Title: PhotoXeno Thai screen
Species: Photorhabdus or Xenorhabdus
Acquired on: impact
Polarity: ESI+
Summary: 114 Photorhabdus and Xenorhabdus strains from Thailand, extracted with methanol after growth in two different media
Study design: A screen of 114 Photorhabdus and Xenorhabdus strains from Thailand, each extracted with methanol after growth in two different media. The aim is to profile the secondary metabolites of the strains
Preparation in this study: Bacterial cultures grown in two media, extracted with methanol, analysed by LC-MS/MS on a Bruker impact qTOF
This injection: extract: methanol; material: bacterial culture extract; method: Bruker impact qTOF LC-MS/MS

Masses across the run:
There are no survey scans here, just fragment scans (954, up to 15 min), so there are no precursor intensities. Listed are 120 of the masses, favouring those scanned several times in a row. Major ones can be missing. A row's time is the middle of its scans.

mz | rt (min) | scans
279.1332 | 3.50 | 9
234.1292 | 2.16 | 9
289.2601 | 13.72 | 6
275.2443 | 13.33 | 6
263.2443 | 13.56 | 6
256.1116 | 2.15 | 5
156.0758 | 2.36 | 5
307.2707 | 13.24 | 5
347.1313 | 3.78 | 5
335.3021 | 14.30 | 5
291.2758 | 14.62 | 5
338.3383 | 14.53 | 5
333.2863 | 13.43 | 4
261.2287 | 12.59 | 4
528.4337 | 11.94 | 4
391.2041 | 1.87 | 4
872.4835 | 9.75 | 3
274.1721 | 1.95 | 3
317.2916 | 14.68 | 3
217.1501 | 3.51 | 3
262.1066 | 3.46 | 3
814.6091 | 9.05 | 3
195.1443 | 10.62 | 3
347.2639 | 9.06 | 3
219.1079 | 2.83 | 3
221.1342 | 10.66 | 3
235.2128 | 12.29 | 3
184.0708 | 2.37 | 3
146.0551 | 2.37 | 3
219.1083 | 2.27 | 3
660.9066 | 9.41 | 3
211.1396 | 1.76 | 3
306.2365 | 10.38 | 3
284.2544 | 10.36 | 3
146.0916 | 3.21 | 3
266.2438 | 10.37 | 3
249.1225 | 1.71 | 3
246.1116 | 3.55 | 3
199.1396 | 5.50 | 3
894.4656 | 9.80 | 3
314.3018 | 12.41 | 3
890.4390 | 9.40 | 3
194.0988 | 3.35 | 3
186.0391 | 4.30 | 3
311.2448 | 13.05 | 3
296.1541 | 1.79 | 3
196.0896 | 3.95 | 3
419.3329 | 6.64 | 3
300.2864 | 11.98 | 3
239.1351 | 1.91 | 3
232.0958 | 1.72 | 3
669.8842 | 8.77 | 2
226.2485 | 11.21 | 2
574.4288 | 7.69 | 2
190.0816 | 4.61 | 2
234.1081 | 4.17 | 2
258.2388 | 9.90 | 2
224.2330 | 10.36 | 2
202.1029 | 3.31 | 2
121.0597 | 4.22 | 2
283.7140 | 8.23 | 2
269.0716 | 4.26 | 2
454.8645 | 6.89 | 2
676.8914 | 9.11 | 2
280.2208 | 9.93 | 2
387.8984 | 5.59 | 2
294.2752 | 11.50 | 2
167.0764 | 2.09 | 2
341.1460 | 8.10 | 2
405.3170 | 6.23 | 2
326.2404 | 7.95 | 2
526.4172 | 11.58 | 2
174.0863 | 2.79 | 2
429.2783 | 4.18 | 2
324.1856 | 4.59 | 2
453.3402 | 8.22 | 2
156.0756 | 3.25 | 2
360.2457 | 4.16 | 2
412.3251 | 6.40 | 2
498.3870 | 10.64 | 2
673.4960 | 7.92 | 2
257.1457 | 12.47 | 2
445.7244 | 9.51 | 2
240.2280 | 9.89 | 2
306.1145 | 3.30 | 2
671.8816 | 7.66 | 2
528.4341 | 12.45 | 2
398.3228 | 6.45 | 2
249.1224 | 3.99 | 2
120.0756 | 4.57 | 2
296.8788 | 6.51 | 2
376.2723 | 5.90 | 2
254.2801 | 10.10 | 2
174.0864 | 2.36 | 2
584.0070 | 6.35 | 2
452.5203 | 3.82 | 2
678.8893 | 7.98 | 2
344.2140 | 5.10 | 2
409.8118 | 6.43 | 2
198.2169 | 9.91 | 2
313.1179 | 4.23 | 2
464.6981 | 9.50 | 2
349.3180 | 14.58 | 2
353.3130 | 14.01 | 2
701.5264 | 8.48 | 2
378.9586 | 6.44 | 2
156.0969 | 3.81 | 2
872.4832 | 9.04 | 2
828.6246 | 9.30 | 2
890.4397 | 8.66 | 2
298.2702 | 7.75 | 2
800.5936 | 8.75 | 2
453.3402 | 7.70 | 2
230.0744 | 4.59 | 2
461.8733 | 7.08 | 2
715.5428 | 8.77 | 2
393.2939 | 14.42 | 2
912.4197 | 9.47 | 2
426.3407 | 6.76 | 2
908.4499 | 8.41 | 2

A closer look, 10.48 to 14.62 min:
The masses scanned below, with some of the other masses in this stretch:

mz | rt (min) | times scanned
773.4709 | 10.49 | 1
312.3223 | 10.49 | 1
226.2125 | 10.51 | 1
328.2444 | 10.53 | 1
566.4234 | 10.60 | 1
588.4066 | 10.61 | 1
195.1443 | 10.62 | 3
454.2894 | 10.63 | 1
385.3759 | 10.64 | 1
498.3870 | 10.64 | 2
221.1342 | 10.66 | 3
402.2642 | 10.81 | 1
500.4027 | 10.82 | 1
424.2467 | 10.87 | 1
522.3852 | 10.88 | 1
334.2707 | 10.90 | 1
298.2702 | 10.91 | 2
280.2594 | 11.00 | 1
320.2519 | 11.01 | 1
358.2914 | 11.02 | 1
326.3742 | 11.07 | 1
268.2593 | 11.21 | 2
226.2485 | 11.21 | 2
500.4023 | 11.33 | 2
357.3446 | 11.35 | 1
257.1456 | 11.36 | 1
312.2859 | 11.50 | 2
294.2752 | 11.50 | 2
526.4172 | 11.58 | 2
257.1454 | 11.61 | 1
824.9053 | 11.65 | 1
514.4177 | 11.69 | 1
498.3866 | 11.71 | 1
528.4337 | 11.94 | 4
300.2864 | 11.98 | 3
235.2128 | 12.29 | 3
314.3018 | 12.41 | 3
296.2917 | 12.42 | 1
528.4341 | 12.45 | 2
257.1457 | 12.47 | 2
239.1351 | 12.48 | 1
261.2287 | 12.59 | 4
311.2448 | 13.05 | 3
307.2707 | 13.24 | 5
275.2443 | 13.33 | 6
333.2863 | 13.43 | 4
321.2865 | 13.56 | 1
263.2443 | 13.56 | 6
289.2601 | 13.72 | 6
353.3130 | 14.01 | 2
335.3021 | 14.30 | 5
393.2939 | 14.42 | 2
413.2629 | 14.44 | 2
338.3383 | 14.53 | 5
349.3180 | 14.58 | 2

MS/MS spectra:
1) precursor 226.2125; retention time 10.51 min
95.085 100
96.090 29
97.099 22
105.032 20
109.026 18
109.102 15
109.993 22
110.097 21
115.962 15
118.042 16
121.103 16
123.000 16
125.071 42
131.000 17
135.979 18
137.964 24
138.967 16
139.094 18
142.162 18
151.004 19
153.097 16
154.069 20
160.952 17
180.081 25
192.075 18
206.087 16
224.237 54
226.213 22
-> By mass alone: 97.099 C7H13+. Formula: undetermined. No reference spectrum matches.

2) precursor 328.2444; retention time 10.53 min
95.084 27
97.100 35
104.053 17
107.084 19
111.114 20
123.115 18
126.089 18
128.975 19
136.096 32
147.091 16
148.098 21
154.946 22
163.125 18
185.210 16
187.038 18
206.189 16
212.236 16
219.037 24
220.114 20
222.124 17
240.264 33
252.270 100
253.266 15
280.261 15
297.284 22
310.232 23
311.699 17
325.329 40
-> Ion formula probably C18H34NO4+.

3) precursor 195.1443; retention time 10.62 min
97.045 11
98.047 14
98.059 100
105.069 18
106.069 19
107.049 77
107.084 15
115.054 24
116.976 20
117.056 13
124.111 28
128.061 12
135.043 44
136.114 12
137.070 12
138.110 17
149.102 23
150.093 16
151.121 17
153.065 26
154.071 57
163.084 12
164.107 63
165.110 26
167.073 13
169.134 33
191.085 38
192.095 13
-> Precursor loses C2H6O to 149.102. Formula: undetermined. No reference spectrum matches.

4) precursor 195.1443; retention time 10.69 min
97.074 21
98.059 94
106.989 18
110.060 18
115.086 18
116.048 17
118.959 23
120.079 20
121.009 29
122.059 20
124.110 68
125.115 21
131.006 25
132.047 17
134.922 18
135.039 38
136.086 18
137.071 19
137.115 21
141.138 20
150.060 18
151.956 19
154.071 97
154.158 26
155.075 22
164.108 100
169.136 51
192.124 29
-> By mass alone: 141.138 C8H17N2+, 115.086 C5H11N2O+. Formula: undetermined. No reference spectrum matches.

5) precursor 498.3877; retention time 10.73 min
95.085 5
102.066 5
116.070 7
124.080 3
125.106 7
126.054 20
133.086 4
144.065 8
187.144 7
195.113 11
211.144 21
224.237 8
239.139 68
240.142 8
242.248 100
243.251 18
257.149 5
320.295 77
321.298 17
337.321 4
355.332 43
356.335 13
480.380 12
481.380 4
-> Ion formula probably C27H52N3O5+.
Peak assignments:
- m/z 480.380 C27H50N3O4+
- m/z 320.295 C21H38NO+
- m/z 242.248 C15H32NO+
- m/z 224.237 C15H30N+
- m/z 211.144 C11H19N2O2+
- m/z 195.113 C10H15N2O2+
- m/z 187.144 C9H19N2O2+
- m/z 144.065 C6H10NO3+
- m/z 126.054 C6H8NO2+
- m/z 125.106 C7H13N2+
- m/z 116.070 C5H10NO2+
- m/z 102.066 C3H8N3O+
- m/z 95.085 C7H11+

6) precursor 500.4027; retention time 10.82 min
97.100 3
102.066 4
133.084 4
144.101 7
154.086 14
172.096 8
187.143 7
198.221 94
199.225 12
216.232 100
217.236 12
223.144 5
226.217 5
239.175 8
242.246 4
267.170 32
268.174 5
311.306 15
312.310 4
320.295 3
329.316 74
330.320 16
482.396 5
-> Ranked ion formulas (unconfirmed): C27H54N3O5+, score 0.56. If right, neutral C27H53N3O5, [M+H]+. Assuming C27H54N3O5+: peaks explained: 482.396 C27H52N3O4+, 311.306 C19H39N2O+, 242.246 C15H32NO+, 226.217 C14H28NO+, 223.144 C12H19N2O2+, 216.232 C13H30NO+, 198.221 C13H28N+, 187.143 C9H19N2O2+, 172.096 C8H14NO3+, 154.086 C8H12NO2+, 144.101 C7H14NO2+. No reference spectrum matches.

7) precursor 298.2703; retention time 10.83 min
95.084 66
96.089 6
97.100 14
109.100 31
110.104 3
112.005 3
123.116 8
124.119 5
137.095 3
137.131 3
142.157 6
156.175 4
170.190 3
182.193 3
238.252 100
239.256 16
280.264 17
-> C18H36NO2+; most likely C18H35NO2 as [M+H]+. No structure assigned.
Peak assignments:
- m/z 280.264 C18H34NO+
- m/z 238.252 C16H32N+
- m/z 142.157 C9H20N+
- m/z 123.116 C9H15+
- m/z 109.100 C8H13+
- m/z 97.100 C7H13+
- m/z 95.084 C7H11+
Ranked candidates for C18H35NO2 [M+H]+:
- CC(=O)NCCCCCCCC=CCCCCCCCO (in silico): 12%
- C=CCCCCCCCCCCCC(O)C(C)NC(C)=O (in silico): 3%
- not listed: 85%

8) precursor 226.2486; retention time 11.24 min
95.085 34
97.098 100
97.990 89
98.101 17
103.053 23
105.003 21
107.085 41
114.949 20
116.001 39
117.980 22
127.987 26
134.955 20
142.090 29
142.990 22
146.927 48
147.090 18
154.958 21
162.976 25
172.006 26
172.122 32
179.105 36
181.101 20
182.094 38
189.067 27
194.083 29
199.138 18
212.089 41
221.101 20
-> Composition C15H32N+; not identified further. Possibly formed in the source.

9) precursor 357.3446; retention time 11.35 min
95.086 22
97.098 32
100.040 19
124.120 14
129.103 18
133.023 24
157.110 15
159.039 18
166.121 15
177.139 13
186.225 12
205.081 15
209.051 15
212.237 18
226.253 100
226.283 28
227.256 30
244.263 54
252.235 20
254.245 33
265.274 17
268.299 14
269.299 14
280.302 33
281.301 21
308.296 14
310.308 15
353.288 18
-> By mass alone: 129.103 C6H13N2O+, 100.040 C4H6NO2+, 95.086 C7H11+. Ranked ion formulas (unconfirmed): C21H45N2O2+, score 0.21. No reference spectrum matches.

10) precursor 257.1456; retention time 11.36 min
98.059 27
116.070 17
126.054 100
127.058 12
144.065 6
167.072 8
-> By mass alone: 116.070 C5H10NO2+. Ranked ion formulas (unconfirmed): C12H21N2O4+, score 0.09. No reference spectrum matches.

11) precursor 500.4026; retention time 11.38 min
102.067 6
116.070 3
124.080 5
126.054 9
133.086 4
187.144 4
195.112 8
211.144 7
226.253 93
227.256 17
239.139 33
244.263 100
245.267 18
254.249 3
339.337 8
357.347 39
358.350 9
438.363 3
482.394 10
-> Ion formula probably C27H54N3O5+.
Peak assignments:
- m/z 482.394 C27H52N3O4+
- m/z 339.337 C21H43N2O+
- m/z 244.263 C15H34NO+
- m/z 239.139 C12H19N2O3+
- m/z 226.253 C15H32N+
- m/z 211.144 C11H19N2O2+
- m/z 195.112 C10H15N2O2+
- m/z 126.054 C6H8NO2+

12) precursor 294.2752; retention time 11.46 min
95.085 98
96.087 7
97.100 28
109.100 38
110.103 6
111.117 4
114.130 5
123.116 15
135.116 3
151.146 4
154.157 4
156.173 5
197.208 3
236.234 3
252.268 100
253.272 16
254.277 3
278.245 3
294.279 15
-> Ranked ion formulas (unconfirmed): C19H36NO+, score 0.53. If right, neutral C19H35NO, [M+H]+. Assuming C19H36NO+: fragments: 252.268 C17H34N+, 156.173 C10H22N+, 151.146 C11H19+, 123.116 C9H15+, 109.100 C8H13+, 97.100 C7H13+, 95.085 C7H11+. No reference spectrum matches.

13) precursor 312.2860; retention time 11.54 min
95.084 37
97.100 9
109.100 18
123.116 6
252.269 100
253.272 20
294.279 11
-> Composition C19H38NO2+; not identified further. A better scan would help confirm this.
Peak assignments:
- m/z 294.279 C19H36NO+
- m/z 252.269 C17H34N+
- m/z 123.116 C9H15+
- m/z 109.100 C8H13+
- m/z 97.100 C7H13+
- m/z 95.084 C7H11+

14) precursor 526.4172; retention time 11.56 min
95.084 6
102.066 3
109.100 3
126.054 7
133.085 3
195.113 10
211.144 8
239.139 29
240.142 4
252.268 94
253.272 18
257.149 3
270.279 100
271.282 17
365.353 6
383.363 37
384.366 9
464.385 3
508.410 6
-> Ranked ion formulas (unconfirmed): C29H56N3O5+, score 0.51. If right, neutral C29H55N3O5, [M+H]+. Assuming C29H56N3O5+: fragment formulas: 508.410 C29H54N3O4+, 365.353 C23H45N2O+, 270.279 C17H36NO+, 252.268 C17H34N+, 211.144 C11H19N2O2+, 195.113 C10H15N2O2+, 126.054 C6H8NO2+, 95.084 C7H11+. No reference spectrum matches.

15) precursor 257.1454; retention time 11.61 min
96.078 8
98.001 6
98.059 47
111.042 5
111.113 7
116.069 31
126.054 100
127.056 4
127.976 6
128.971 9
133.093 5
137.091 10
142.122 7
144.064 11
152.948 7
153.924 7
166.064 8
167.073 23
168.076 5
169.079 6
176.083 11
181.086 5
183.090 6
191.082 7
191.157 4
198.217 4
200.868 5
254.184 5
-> By mass alone: 116.069 C5H10NO2+. Ranked ion formulas (unconfirmed): C12H21N2O4+, score 0.09. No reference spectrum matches.

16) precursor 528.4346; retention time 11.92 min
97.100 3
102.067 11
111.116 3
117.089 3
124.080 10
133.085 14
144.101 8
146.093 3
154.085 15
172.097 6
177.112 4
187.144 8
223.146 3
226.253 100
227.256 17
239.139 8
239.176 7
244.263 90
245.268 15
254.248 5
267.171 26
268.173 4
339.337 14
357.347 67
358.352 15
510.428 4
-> Ranked ion formulas (unconfirmed): C29H58N3O5+, score 0.21. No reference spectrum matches.

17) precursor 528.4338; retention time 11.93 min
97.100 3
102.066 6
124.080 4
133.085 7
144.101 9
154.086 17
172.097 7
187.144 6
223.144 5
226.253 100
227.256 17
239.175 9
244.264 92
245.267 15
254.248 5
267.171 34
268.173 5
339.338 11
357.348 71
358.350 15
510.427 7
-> Ranked ion formulas (unconfirmed): C29H58N3O5+, score 0.22. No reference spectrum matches.

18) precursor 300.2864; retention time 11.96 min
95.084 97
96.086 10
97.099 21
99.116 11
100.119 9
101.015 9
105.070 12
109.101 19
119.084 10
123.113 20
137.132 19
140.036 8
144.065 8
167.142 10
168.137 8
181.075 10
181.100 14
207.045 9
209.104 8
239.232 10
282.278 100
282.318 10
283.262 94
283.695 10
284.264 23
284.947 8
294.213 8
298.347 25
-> [M+H]+ of C18H37NO2; a weak lead is Palmitoylethanolamide, CCCCCCCCCCCCCCCC(=O)NCCO or something close to it.
Peak assignments:
- m/z 283.262 C18H35O2+
- m/z 282.278 C18H36NO+
- m/z 137.132 C10H17+
- m/z 119.084 C9H11+
- m/z 109.101 C8H13+
- m/z 105.070 C8H9+
- m/z 99.116 C7H15+
- m/z 97.099 C7H13+
- m/z 95.084 C7H11+
Ranked candidates for C18H37NO2 [M+H]+:
- Palmitoylethanolamide, CCCCCCCCCCCCCCCC(=O)NCCO: 34%
- not listed: 66%

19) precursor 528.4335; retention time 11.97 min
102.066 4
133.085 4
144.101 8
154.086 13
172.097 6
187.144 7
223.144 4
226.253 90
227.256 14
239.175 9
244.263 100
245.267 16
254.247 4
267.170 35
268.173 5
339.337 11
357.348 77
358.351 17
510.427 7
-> Ranked ion formulas (unconfirmed): C29H58N3O5+, score 0.23. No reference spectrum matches.

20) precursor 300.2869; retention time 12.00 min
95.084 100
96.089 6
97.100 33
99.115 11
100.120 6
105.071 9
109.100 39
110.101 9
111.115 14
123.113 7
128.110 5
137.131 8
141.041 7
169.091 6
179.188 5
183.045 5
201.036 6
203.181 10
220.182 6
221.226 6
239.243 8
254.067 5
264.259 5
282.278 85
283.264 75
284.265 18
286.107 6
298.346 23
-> [M+H]+ of C18H37NO2; a weak lead is Palmitoylethanolamide, CCCCCCCCCCCCCCCC(=O)NCCO or something close to it. Likely class: Organonitrogen compounds.
Peak assignments:
- m/z 283.264 C18H35O2+
- m/z 282.278 C18H36NO+
- m/z 221.226 C16H29+
- m/z 137.131 C10H17+
- m/z 111.115 C8H15+
- m/z 109.100 C8H13+
- m/z 99.115 C7H15+
- m/z 97.100 C7H13+
- m/z 95.084 C7H11+

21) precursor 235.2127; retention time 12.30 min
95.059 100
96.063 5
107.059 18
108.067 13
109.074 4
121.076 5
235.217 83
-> C15H27N2+; most likely C15H26N2 as [M+H]+. No structure assigned.
Peak assignments:
- m/z 235.217 C15H27N2+ precursor
- m/z 121.076 C7H9N2+
- m/z 107.059 C6H7N2+
- m/z 95.059 C5H7N2+

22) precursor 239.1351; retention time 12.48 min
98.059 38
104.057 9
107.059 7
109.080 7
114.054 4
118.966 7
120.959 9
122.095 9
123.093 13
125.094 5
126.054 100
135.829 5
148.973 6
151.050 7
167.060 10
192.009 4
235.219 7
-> Ranked ion formulas (unconfirmed): C12H19N2O3+, score 0.14. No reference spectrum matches.

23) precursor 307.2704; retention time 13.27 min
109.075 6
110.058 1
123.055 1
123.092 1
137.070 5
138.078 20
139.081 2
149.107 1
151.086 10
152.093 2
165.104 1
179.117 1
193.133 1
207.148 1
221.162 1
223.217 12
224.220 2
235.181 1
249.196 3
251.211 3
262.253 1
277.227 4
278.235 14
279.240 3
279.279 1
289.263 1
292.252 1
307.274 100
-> Precursor loses C4H8 to 251.211. Ranked ion formulas (unconfirmed): C19H35N2O+, score 0.75. If right, neutral C19H34N2O, [M+H]+. Assuming C19H35N2O+: assigned ions: 289.263 C19H33N2+, 279.279 C18H35N2+, 277.227 C17H29N2O+, 262.253 C18H32N+, 251.211 C15H27N2O+, 249.196 C15H25N2O+, 235.181 C14H23N2O+, 223.217 C14H27N2+, 221.162 C13H21N2O+, 207.148 C12H19N2O+, 193.133 C11H17N2O+, 179.117 C10H15N2O+, 151.086 C8H11N2O+, 149.107 C9H13N2+, 137.070 C7H9N2O+, 123.092 C7H11N2+, 123.055 C6H7N2O+, 110.058 C6H8NO+, 109.075 C6H9N2+. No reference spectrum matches.

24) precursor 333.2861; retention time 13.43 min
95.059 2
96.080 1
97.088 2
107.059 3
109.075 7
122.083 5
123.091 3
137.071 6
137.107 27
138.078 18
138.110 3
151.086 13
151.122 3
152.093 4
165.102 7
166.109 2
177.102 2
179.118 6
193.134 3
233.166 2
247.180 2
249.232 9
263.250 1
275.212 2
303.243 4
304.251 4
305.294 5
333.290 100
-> Ranked ion formulas (unconfirmed): C21H37N2O+, score 0.26. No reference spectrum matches.

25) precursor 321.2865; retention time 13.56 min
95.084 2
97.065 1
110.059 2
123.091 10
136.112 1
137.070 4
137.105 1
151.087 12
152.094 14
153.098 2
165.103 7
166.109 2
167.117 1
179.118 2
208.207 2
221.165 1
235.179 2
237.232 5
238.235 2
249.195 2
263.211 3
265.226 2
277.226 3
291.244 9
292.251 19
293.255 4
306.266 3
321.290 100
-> Precursor loses C4H8 to 265.226. Ranked ion formulas (unconfirmed): C20H37N2O+, score 0.80. If right, neutral C20H36N2O, [M+H]+. Assuming C20H37N2O+: peaks explained: 291.244 C18H31N2O+, 277.226 C17H29N2O+, 265.226 C16H29N2O+, 263.211 C16H27N2O+, 249.195 C15H25N2O+, 237.232 C15H29N2+, 235.179 C14H23N2O+, 221.165 C13H21N2O+, 208.207 C14H26N+, 179.118 C10H15N2O+, 167.117 C9H15N2O+, 151.087 C8H11N2O+, 137.105 C8H13N2+, 137.070 C7H9N2O+, 136.112 C9H14N+, 123.091 C7H11N2+, 110.059 C6H8NO+, 97.065 C6H9O+, 95.084 C7H11+. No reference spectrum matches.

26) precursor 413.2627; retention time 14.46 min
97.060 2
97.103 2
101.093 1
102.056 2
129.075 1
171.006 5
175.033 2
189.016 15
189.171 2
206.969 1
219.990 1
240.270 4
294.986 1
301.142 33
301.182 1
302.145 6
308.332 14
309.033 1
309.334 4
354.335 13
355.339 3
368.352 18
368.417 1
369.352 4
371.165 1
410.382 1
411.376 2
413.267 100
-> [M+Na]+ of C24H38O4; a weak lead is Diisooctyl phthalate, CC(C)CCCCCOC(=O)c1ccccc1C(=O)OCCCCCC(C)C or something close to it.

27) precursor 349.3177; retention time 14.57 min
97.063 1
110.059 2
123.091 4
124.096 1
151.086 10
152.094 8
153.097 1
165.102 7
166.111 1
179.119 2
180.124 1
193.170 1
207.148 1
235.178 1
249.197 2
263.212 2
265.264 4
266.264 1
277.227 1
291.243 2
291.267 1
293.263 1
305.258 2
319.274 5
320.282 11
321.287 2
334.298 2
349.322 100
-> Ranked ion formulas (unconfirmed): C22H41N2O+, score 0.38. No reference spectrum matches.

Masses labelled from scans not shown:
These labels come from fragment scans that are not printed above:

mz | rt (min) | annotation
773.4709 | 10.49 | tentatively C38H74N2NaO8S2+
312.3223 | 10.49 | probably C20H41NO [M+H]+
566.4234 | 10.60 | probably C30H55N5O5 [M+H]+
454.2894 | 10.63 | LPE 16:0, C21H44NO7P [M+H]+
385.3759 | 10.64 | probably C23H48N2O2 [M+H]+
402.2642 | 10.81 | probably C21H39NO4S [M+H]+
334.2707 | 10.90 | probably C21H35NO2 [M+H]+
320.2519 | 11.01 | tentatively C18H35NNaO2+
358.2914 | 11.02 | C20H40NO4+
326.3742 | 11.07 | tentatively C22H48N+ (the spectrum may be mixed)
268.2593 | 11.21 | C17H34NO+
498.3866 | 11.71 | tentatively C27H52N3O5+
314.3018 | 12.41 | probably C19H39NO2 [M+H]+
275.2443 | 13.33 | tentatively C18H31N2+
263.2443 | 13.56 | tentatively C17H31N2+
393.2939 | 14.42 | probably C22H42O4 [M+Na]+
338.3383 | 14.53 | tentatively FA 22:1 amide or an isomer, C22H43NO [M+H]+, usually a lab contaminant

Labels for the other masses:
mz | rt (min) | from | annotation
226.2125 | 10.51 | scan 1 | unlabelled
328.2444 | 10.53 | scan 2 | tentatively C18H34NO4+
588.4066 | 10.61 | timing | probably [M+Na]+ of the molecule that gives 566.4234 (C30H55N5O5)
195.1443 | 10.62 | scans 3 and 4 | unlabelled
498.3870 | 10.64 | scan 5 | tentatively C27H52N3O5+
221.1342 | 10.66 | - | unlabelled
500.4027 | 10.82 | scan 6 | unlabelled
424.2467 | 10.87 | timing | probably [M+Na]+ of the molecule that gives 402.2642 (C21H39NO4S)
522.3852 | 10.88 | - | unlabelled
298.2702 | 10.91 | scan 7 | probably C18H35NO2 [M+H]+
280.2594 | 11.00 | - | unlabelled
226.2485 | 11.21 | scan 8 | probably C15H32N+
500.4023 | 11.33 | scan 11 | tentatively C27H54N3O5+
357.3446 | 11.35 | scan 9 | unlabelled
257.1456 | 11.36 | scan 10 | unlabelled
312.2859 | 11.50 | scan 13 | probably C19H38NO2+
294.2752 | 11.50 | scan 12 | unlabelled
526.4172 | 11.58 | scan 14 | unlabelled
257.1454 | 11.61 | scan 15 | unlabelled
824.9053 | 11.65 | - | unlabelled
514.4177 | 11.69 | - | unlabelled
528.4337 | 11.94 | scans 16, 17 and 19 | unlabelled
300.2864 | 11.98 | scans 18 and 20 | tentatively Palmitoylethanolamide or an isomer, C18H37NO2 [M+H]+
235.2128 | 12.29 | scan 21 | probably C15H26N2 [M+H]+
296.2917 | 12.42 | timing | probably [M+H-H2O]+ of the molecule that gives 314.3018 (C19H39NO2)
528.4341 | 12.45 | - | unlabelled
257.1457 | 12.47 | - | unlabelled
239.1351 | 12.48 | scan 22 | unlabelled
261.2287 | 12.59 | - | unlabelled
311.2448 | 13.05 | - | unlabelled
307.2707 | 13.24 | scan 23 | unlabelled
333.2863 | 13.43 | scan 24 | unlabelled
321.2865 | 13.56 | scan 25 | unlabelled
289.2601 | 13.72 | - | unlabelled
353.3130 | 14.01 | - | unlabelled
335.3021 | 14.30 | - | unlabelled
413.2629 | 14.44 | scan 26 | tentatively Diisooctyl phthalate or an isomer, C24H38O4 [M+Na]+, usually a lab contaminant
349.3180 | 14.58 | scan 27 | unlabelled

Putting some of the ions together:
- At 10.60 min, 2 masses probably come from one molecule, C30H55N5O5: 566.4234 [M+H]+ and 588.4066 [M+Na]+.
- At 10.81 min, 2 masses probably come from one molecule, C21H39NO4S: 402.2642 [M+H]+ and 424.2467 [M+Na]+.
- At 12.41 min, 2 masses probably come from one molecule, C19H39NO2: 314.3018 [M+H]+ and 296.2917 [M+H-H2O]+.